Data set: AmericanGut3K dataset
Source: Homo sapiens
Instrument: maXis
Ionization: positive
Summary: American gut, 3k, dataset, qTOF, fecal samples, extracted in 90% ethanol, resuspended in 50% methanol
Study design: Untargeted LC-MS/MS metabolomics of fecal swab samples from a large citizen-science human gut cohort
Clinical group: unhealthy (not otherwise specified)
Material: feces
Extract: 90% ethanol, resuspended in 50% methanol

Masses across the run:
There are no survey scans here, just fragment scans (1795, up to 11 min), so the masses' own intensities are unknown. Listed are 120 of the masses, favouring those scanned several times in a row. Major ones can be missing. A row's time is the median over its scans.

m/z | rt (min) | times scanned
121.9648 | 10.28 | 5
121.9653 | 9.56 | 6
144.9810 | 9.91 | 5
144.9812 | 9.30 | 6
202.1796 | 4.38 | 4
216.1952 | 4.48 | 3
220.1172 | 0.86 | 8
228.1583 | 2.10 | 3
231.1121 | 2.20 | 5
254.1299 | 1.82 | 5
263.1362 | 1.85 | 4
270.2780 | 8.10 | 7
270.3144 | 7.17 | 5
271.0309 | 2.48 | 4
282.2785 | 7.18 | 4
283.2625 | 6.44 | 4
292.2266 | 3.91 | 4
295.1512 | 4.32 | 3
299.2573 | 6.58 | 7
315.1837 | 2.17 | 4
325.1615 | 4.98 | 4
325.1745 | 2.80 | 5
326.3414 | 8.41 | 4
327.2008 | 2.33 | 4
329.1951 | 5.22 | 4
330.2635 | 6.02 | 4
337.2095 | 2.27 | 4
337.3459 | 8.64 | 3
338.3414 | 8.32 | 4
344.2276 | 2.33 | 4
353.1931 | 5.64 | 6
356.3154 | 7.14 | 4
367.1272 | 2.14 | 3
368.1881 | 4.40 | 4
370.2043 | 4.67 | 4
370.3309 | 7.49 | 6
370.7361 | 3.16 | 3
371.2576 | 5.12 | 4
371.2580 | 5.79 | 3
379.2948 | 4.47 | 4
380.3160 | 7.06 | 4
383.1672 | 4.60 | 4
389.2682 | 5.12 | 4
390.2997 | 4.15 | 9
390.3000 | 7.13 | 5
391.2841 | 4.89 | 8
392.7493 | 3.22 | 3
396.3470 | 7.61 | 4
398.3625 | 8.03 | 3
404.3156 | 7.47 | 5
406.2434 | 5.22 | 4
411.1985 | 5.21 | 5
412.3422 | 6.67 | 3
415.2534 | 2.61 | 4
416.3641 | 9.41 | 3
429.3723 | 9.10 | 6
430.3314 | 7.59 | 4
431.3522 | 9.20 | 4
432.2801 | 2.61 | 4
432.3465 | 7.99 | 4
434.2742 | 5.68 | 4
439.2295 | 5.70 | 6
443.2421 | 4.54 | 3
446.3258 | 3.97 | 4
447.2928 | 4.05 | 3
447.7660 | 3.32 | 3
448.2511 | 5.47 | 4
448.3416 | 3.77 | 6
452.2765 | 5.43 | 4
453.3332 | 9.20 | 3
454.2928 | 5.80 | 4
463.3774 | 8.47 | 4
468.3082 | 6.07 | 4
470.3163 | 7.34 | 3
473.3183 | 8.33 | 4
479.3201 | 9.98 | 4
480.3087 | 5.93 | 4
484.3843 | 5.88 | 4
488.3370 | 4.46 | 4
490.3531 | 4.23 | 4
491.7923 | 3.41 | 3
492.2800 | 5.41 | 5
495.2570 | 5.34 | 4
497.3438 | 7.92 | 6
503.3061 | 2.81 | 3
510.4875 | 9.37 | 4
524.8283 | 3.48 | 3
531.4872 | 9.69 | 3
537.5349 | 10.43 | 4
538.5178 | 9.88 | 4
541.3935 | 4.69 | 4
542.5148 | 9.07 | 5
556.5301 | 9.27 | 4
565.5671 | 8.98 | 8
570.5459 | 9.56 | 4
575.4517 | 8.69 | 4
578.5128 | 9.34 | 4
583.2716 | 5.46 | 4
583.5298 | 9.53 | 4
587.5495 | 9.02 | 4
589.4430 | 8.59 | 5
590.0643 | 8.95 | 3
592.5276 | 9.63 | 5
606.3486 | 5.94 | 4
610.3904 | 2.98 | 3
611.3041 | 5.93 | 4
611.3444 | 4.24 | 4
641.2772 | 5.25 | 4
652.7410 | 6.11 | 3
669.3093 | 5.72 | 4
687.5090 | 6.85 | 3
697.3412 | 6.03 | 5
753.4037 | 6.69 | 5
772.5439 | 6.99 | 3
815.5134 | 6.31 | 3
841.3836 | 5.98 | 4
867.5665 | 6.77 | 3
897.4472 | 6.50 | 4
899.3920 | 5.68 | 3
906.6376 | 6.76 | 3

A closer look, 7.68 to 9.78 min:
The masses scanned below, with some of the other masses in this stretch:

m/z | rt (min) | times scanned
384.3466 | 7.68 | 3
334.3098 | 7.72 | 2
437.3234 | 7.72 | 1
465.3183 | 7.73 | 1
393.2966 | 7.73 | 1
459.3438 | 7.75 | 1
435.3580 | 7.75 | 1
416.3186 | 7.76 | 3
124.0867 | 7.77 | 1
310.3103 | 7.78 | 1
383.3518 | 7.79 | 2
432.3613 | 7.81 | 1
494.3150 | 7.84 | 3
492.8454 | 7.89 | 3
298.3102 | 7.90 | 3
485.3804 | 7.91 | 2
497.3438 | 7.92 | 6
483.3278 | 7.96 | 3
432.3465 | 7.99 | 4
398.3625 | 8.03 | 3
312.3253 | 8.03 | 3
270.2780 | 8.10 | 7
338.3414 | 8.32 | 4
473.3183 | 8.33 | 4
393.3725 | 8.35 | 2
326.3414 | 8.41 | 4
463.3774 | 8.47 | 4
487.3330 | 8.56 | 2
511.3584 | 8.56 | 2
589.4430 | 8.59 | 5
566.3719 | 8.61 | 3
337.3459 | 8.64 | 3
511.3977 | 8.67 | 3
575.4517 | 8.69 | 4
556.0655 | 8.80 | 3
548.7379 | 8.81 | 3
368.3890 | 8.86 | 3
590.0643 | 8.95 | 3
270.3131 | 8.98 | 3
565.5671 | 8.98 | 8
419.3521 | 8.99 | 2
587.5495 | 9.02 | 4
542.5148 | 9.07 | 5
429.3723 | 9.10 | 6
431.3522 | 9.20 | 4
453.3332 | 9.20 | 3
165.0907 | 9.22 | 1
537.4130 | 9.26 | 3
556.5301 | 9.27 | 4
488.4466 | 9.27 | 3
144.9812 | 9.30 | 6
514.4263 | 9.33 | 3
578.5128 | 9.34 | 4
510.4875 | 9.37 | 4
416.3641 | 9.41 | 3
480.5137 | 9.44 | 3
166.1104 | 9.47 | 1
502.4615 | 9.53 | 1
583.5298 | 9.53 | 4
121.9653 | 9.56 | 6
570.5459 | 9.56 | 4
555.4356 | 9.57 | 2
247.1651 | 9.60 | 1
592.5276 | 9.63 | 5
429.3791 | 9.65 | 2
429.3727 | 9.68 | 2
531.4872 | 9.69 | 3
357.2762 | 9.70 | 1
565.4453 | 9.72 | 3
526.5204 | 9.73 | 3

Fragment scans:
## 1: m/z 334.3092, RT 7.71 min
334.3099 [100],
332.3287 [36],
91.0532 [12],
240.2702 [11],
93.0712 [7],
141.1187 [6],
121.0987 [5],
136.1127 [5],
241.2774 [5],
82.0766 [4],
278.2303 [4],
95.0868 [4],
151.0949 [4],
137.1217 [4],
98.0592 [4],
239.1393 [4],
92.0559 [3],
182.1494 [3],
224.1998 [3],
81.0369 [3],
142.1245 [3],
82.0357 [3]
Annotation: The ion is C22H40NO+. This scan alone may not settle the call.

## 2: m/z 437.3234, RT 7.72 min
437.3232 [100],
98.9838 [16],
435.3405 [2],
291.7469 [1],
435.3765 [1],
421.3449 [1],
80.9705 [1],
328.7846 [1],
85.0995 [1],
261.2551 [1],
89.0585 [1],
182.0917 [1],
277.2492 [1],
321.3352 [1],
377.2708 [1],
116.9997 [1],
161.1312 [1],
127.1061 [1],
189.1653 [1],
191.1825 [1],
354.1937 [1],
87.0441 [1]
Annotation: Tentative composition C24H46NaO5+. Another ion of the same compound would help confirm this.
Assigned peaks: 87.0441 = C4H7O2+; 161.1312 = C12H17+; 277.2492 = C17H34NaO+; 437.3232 = C24H46NaO5+ (precursor)

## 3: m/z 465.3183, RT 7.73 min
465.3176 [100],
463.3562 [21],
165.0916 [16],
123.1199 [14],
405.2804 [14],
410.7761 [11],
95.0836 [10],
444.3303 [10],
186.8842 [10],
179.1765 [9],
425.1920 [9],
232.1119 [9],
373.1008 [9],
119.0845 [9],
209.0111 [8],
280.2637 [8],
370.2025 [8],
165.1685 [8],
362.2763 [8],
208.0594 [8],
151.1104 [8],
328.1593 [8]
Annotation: Tentative composition C25H46NaO6+. This scan alone may not settle the call.

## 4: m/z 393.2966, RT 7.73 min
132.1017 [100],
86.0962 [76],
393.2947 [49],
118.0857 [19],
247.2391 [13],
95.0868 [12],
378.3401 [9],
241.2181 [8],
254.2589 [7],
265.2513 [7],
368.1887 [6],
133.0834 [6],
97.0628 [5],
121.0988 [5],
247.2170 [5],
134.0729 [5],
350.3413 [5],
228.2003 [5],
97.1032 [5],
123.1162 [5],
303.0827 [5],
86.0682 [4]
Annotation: Mass differences fit C6H10O4 to 247.2391. Small ions: 132.1017 C6H14NO2+, 118.0857 C5H12NO2+, 86.0962 C5H12N+. No confident formula. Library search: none.

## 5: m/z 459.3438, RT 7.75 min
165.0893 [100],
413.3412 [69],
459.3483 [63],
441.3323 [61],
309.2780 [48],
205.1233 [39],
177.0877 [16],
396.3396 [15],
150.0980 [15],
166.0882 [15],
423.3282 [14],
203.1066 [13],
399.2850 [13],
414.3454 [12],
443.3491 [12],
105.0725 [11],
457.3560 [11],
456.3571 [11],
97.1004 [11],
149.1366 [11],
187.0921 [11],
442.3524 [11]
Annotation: The ion is C29H47O4+. This scan alone may not settle the call.

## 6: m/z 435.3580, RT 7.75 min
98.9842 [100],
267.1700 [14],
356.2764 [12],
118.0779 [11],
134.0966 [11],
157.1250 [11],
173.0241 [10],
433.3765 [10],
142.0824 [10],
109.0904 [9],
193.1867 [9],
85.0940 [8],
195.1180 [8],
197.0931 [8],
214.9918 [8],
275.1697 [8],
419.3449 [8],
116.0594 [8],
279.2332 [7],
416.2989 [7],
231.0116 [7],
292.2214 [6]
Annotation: C24H52O4P+; most likely C24H51O4P as [M+H]+. No structure assigned. Class: Organic phosphoric acids and derivatives.
Assigned peaks: 98.9842 = H4O4P+; 118.0779 = C9H10+•; 197.0931 = C7H18O4P+; 267.1700 = C12H28O4P+
Ranked candidates for C24H51O4P [M+H]+: Tris(2-ethylhexyl)phosphate, CCCCC(CC)COP(=O)(OCC(CC)CCCC)OCC(CC)CCCC 0.35; didodecyl hydrogen phosphate, CCCCCCCCCCCCOP(=O)(O)OCCCCCCCCCCCC 0.08; trioctyl phosphate, CCCCCCCCOP(=O)(OCCCCCCCC)OCCCCCCCC 0.03; none of these 0.54

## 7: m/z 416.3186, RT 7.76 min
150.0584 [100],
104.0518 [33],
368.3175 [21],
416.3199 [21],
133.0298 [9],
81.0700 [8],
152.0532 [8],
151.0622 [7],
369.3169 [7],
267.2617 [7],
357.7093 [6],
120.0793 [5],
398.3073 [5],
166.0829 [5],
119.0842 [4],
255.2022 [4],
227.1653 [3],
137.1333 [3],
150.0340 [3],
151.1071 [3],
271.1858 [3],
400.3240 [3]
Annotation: [M+H]+ of C23H45NO3S; a weak lead is N-Stearoyl Methionine, CCCCCCCCCCCCCCCCCC(=O)NC(CCSC)C(=O)O or something close to it. Class: Carboxylic acids and derivatives.
Assigned peaks: 81.0700 = C6H9+; 104.0518 = C4H10NS+; 150.0584 = C5H12NO2S+; 152.0532 = C8H10NS+; 398.3073 = C23H44NO2S+; 416.3199 = C23H46NO3S+ (precursor)

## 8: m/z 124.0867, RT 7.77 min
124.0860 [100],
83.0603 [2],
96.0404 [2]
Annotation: Tentative composition C6H10N3+. This scan alone may not settle the call.
Assigned peaks: 83.0603 = C4H7N2+; 124.0860 = C6H10N3+ (precursor)

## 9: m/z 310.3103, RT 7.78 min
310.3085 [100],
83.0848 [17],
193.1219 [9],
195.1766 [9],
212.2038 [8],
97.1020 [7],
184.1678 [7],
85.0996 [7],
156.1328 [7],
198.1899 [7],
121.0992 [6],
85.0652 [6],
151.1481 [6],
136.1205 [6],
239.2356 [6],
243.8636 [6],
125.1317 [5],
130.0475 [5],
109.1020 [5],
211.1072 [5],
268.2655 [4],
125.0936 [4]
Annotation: Tentative composition C20H40NO+.

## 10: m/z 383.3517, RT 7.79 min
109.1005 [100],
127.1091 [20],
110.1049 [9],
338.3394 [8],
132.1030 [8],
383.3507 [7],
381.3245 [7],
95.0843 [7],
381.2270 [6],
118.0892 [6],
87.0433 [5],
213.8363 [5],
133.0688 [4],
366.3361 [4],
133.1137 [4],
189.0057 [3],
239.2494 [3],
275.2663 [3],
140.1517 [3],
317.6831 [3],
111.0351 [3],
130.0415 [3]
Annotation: Tentative composition C24H47O3+.
Assigned peaks: 87.0433 = C4H7O2+; 95.0843 = C7H11+; 109.1005 = C8H13+; 383.3507 = C24H47O3+ (precursor)

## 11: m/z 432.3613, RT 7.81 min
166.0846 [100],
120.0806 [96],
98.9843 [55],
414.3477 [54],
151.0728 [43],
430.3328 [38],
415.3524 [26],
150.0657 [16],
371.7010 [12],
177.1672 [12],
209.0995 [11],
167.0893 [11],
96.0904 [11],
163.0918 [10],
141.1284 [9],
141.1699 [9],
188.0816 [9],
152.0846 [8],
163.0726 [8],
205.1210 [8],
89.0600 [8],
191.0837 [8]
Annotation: Small ions: 120.0806 C8H10N+, 89.0600 C4H9O2+. No confident formula. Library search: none.

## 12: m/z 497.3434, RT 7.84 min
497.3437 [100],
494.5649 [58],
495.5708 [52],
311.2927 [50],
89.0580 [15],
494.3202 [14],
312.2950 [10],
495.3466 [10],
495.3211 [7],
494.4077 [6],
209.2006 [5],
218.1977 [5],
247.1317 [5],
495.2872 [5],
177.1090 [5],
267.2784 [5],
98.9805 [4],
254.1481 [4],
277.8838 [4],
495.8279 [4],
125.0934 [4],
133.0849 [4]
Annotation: Tentative composition C26H50NaO7+. Another ion of the same compound would help confirm this.

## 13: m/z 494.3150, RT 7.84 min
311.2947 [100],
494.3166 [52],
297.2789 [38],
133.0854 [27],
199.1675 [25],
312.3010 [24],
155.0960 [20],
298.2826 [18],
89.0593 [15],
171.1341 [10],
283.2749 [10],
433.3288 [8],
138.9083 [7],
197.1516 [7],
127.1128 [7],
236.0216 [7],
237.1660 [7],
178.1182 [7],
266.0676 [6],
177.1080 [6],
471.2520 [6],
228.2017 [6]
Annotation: Small ions: 133.0854 C6H13O3+, 89.0593 C4H9O2+. No confident formula. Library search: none.

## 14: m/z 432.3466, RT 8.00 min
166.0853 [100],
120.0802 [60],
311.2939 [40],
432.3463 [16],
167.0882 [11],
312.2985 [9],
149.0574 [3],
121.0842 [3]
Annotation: Level 3: C27H45NO3 | [M+H]+ | CCCCCCCCCCCCCCCCCC(=O)NC(Cc1ccccc1)C(=O)O or isomer The spectrum does not place double bonds or branches.
Assigned peaks: 120.0802 = C8H10N+; 166.0853 = C9H12NO2+; 432.3463 = C27H46NO3+ (precursor)

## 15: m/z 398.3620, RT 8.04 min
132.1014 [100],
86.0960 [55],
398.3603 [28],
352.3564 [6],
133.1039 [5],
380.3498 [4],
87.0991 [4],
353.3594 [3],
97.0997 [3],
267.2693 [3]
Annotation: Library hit: C(CCCCCCCCCCCCC)CCCC(=O)NC(CC(C)C)C(=O)O; C24H47NO3; [M+H]+. The spectrum does not place double bonds or branches.
Assigned peaks: 86.0960 = C5H12N+; 132.1014 = C6H14NO2+; 398.3603 = C24H48NO3+ (precursor)

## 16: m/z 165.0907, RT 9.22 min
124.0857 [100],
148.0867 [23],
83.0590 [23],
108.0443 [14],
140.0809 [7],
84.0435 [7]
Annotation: Tentative composition C10H13O2+. This scan alone may not settle the call. Much of the strong signal is not assigned to this ion.

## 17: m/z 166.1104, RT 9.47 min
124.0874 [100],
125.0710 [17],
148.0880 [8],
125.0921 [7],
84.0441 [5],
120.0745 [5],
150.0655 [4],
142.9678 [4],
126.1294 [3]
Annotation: Small ions: 125.0710 C6H9N2O+. No confident formula. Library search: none.

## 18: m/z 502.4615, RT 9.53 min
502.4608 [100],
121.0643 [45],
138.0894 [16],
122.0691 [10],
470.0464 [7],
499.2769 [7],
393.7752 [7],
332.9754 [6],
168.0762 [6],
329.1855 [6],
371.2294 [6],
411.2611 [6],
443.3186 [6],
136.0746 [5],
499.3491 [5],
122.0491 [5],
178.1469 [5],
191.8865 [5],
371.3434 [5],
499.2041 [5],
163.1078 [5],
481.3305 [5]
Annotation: [M+H]+ of C33H59NO2; a weak lead is N-[2-(4-hydroxyphenyl)ethyl]pentacosanamide, CCCCCCCCCCCCCCCCCCCCCCCCC(=O)NCCc1ccc(O)cc1 or something close to it.

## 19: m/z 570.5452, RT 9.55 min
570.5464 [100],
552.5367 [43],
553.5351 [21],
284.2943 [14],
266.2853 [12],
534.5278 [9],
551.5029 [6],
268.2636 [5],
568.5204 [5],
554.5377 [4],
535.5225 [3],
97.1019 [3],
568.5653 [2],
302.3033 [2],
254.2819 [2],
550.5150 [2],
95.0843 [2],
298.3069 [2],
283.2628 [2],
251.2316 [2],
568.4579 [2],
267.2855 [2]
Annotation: The ion is C35H72NO4+. This scan alone may not settle the call.

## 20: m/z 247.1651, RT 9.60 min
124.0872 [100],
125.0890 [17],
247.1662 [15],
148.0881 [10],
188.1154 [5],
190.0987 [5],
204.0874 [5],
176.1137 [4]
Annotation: Tentative composition C12H19N6+. This scan alone may not settle the call.
Assigned peaks: 124.0872 = C6H10N3+; 247.1662 = C12H19N6+ (precursor)

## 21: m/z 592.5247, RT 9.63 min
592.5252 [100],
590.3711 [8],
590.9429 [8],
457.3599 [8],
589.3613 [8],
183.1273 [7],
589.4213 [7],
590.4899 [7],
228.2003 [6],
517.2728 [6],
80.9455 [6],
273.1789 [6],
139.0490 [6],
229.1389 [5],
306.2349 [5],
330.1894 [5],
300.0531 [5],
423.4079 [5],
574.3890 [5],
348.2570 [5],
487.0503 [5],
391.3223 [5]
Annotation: Tentative composition C35H71NNaO4+. Another ion of the same compound would help confirm this.

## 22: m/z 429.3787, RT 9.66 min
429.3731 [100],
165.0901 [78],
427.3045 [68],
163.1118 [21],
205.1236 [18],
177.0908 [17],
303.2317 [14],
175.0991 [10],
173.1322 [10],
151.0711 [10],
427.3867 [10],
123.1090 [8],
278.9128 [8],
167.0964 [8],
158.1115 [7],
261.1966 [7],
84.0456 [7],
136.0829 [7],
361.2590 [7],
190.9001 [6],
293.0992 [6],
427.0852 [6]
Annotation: Small ions: 173.1322 C13H17+, 163.1118 C11H15O+. No confident formula. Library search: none.

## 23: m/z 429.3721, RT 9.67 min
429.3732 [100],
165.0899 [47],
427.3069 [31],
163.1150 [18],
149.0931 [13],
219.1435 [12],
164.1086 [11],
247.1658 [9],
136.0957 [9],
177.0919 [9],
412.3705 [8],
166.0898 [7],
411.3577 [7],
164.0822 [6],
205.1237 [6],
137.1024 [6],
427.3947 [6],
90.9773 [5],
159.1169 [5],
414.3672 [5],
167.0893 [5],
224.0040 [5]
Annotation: The ion is C29H49O2+.

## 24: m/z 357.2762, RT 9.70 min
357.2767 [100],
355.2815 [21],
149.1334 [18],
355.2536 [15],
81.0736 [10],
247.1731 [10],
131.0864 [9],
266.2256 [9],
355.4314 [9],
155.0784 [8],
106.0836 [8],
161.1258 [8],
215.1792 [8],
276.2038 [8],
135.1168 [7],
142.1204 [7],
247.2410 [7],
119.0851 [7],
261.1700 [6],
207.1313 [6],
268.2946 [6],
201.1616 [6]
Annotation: Tentative composition C24H37O2+. This scan alone may not settle the call.

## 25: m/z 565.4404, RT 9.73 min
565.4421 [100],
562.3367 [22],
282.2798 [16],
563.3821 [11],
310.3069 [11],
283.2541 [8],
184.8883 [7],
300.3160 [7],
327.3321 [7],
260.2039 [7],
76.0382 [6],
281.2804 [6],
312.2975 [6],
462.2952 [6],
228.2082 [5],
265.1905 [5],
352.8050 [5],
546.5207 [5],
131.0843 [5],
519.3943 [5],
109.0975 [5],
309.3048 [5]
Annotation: Tentative composition C32H62NaO6+. Another ion of the same compound would help confirm this.

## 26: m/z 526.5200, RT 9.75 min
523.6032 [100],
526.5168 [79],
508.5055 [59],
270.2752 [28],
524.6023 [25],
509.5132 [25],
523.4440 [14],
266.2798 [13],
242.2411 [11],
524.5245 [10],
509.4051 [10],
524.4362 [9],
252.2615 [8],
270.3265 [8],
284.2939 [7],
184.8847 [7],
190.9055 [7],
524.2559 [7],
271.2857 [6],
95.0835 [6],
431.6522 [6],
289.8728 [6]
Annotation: Tentative composition C33H68NO3+. Much of the strong signal is not assigned to this ion.

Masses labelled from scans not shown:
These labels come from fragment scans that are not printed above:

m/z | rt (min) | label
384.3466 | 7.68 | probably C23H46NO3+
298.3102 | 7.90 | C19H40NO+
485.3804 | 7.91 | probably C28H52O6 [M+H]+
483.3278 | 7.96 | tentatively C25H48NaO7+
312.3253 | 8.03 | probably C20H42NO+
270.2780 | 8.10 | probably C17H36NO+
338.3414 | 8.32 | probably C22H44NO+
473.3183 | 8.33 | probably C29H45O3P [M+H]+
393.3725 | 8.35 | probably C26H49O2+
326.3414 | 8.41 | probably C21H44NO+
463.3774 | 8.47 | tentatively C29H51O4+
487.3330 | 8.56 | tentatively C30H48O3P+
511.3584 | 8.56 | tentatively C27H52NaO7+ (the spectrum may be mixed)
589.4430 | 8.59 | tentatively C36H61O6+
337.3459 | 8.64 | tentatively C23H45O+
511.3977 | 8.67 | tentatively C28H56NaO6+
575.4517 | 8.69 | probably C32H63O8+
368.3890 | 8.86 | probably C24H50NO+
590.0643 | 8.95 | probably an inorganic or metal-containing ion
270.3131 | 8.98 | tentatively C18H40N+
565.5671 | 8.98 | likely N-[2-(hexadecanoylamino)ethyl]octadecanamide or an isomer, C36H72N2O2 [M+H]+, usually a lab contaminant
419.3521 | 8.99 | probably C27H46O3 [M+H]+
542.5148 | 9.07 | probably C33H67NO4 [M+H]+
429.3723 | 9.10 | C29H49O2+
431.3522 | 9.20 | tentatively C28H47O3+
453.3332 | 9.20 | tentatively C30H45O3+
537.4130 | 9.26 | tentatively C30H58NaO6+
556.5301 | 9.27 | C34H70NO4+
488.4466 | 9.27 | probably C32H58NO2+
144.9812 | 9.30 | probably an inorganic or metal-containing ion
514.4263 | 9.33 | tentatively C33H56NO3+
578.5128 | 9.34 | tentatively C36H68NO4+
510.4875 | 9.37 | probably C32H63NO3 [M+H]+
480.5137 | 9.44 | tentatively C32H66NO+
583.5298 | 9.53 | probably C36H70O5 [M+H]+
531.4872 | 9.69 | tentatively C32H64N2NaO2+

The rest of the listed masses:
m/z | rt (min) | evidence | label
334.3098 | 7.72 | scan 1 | probably C22H40NO+
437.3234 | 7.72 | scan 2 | tentatively C24H46NaO5+
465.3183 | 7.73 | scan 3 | tentatively C25H46NaO6+
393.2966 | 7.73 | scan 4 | no label
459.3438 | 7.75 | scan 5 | probably C29H47O4+
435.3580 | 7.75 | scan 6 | probably C24H51O4P [M+H]+
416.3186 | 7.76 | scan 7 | tentatively N-Stearoyl Methionine or an isomer, C23H45NO3S [M+H]+
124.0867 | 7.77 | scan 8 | tentatively C6H10N3+
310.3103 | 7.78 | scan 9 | tentatively C20H40NO+
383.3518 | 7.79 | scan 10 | tentatively C24H47O3+
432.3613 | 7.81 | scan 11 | no label
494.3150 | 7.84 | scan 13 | no label
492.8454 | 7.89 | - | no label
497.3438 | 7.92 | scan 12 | tentatively C26H50NaO7+
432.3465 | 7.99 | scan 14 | tentatively CCCCCCCCCCCCCCCCCC(=O)NC(Cc1ccccc1)C(=O)O or an isomer, C27H45NO3 [M+H]+
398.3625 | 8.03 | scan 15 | putatively CCCCCCCCCCCCCCCCCC(=O)NC(CC(C)C)C(=O)O or an isomer, C24H47NO3 [M+H]+
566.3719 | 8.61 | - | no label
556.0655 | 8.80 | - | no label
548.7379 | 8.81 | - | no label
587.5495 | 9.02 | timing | probably [M+Na]+ of the molecule that gives 565.5671 (likely N-[2-(hexadecanoylamino)ethyl]octadecanamide or an isomer), usually a lab contaminant
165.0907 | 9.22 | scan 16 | tentatively C10H13O2+ (the spectrum may be mixed)
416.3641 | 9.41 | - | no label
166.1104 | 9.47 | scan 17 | no label
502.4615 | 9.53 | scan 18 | tentatively N-[2-(4-hydroxyphenyl)ethyl]pentacosanamide or an isomer, C33H59NO2 [M+H]+
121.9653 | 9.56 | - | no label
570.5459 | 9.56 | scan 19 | probably C35H72NO4+
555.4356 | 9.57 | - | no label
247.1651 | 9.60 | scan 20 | tentatively C12H19N6+
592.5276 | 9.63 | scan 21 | tentatively C35H71NNaO4+
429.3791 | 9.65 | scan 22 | no label
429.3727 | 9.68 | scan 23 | probably C29H49O2+
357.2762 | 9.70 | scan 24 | tentatively C24H37O2+
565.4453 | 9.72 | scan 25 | tentatively C32H62NaO6+
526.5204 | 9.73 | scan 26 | tentatively C33H68NO3+ (the spectrum may be mixed)

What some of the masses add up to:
- At 8.98 min, 2 masses probably come from one molecule, likely N-[2-(hexadecanoylamino)ethyl]octadecanamide or an isomer (C36H72N2O2), usually a lab contaminant: 565.5671 [M+H]+ and 587.5495 [M+Na]+.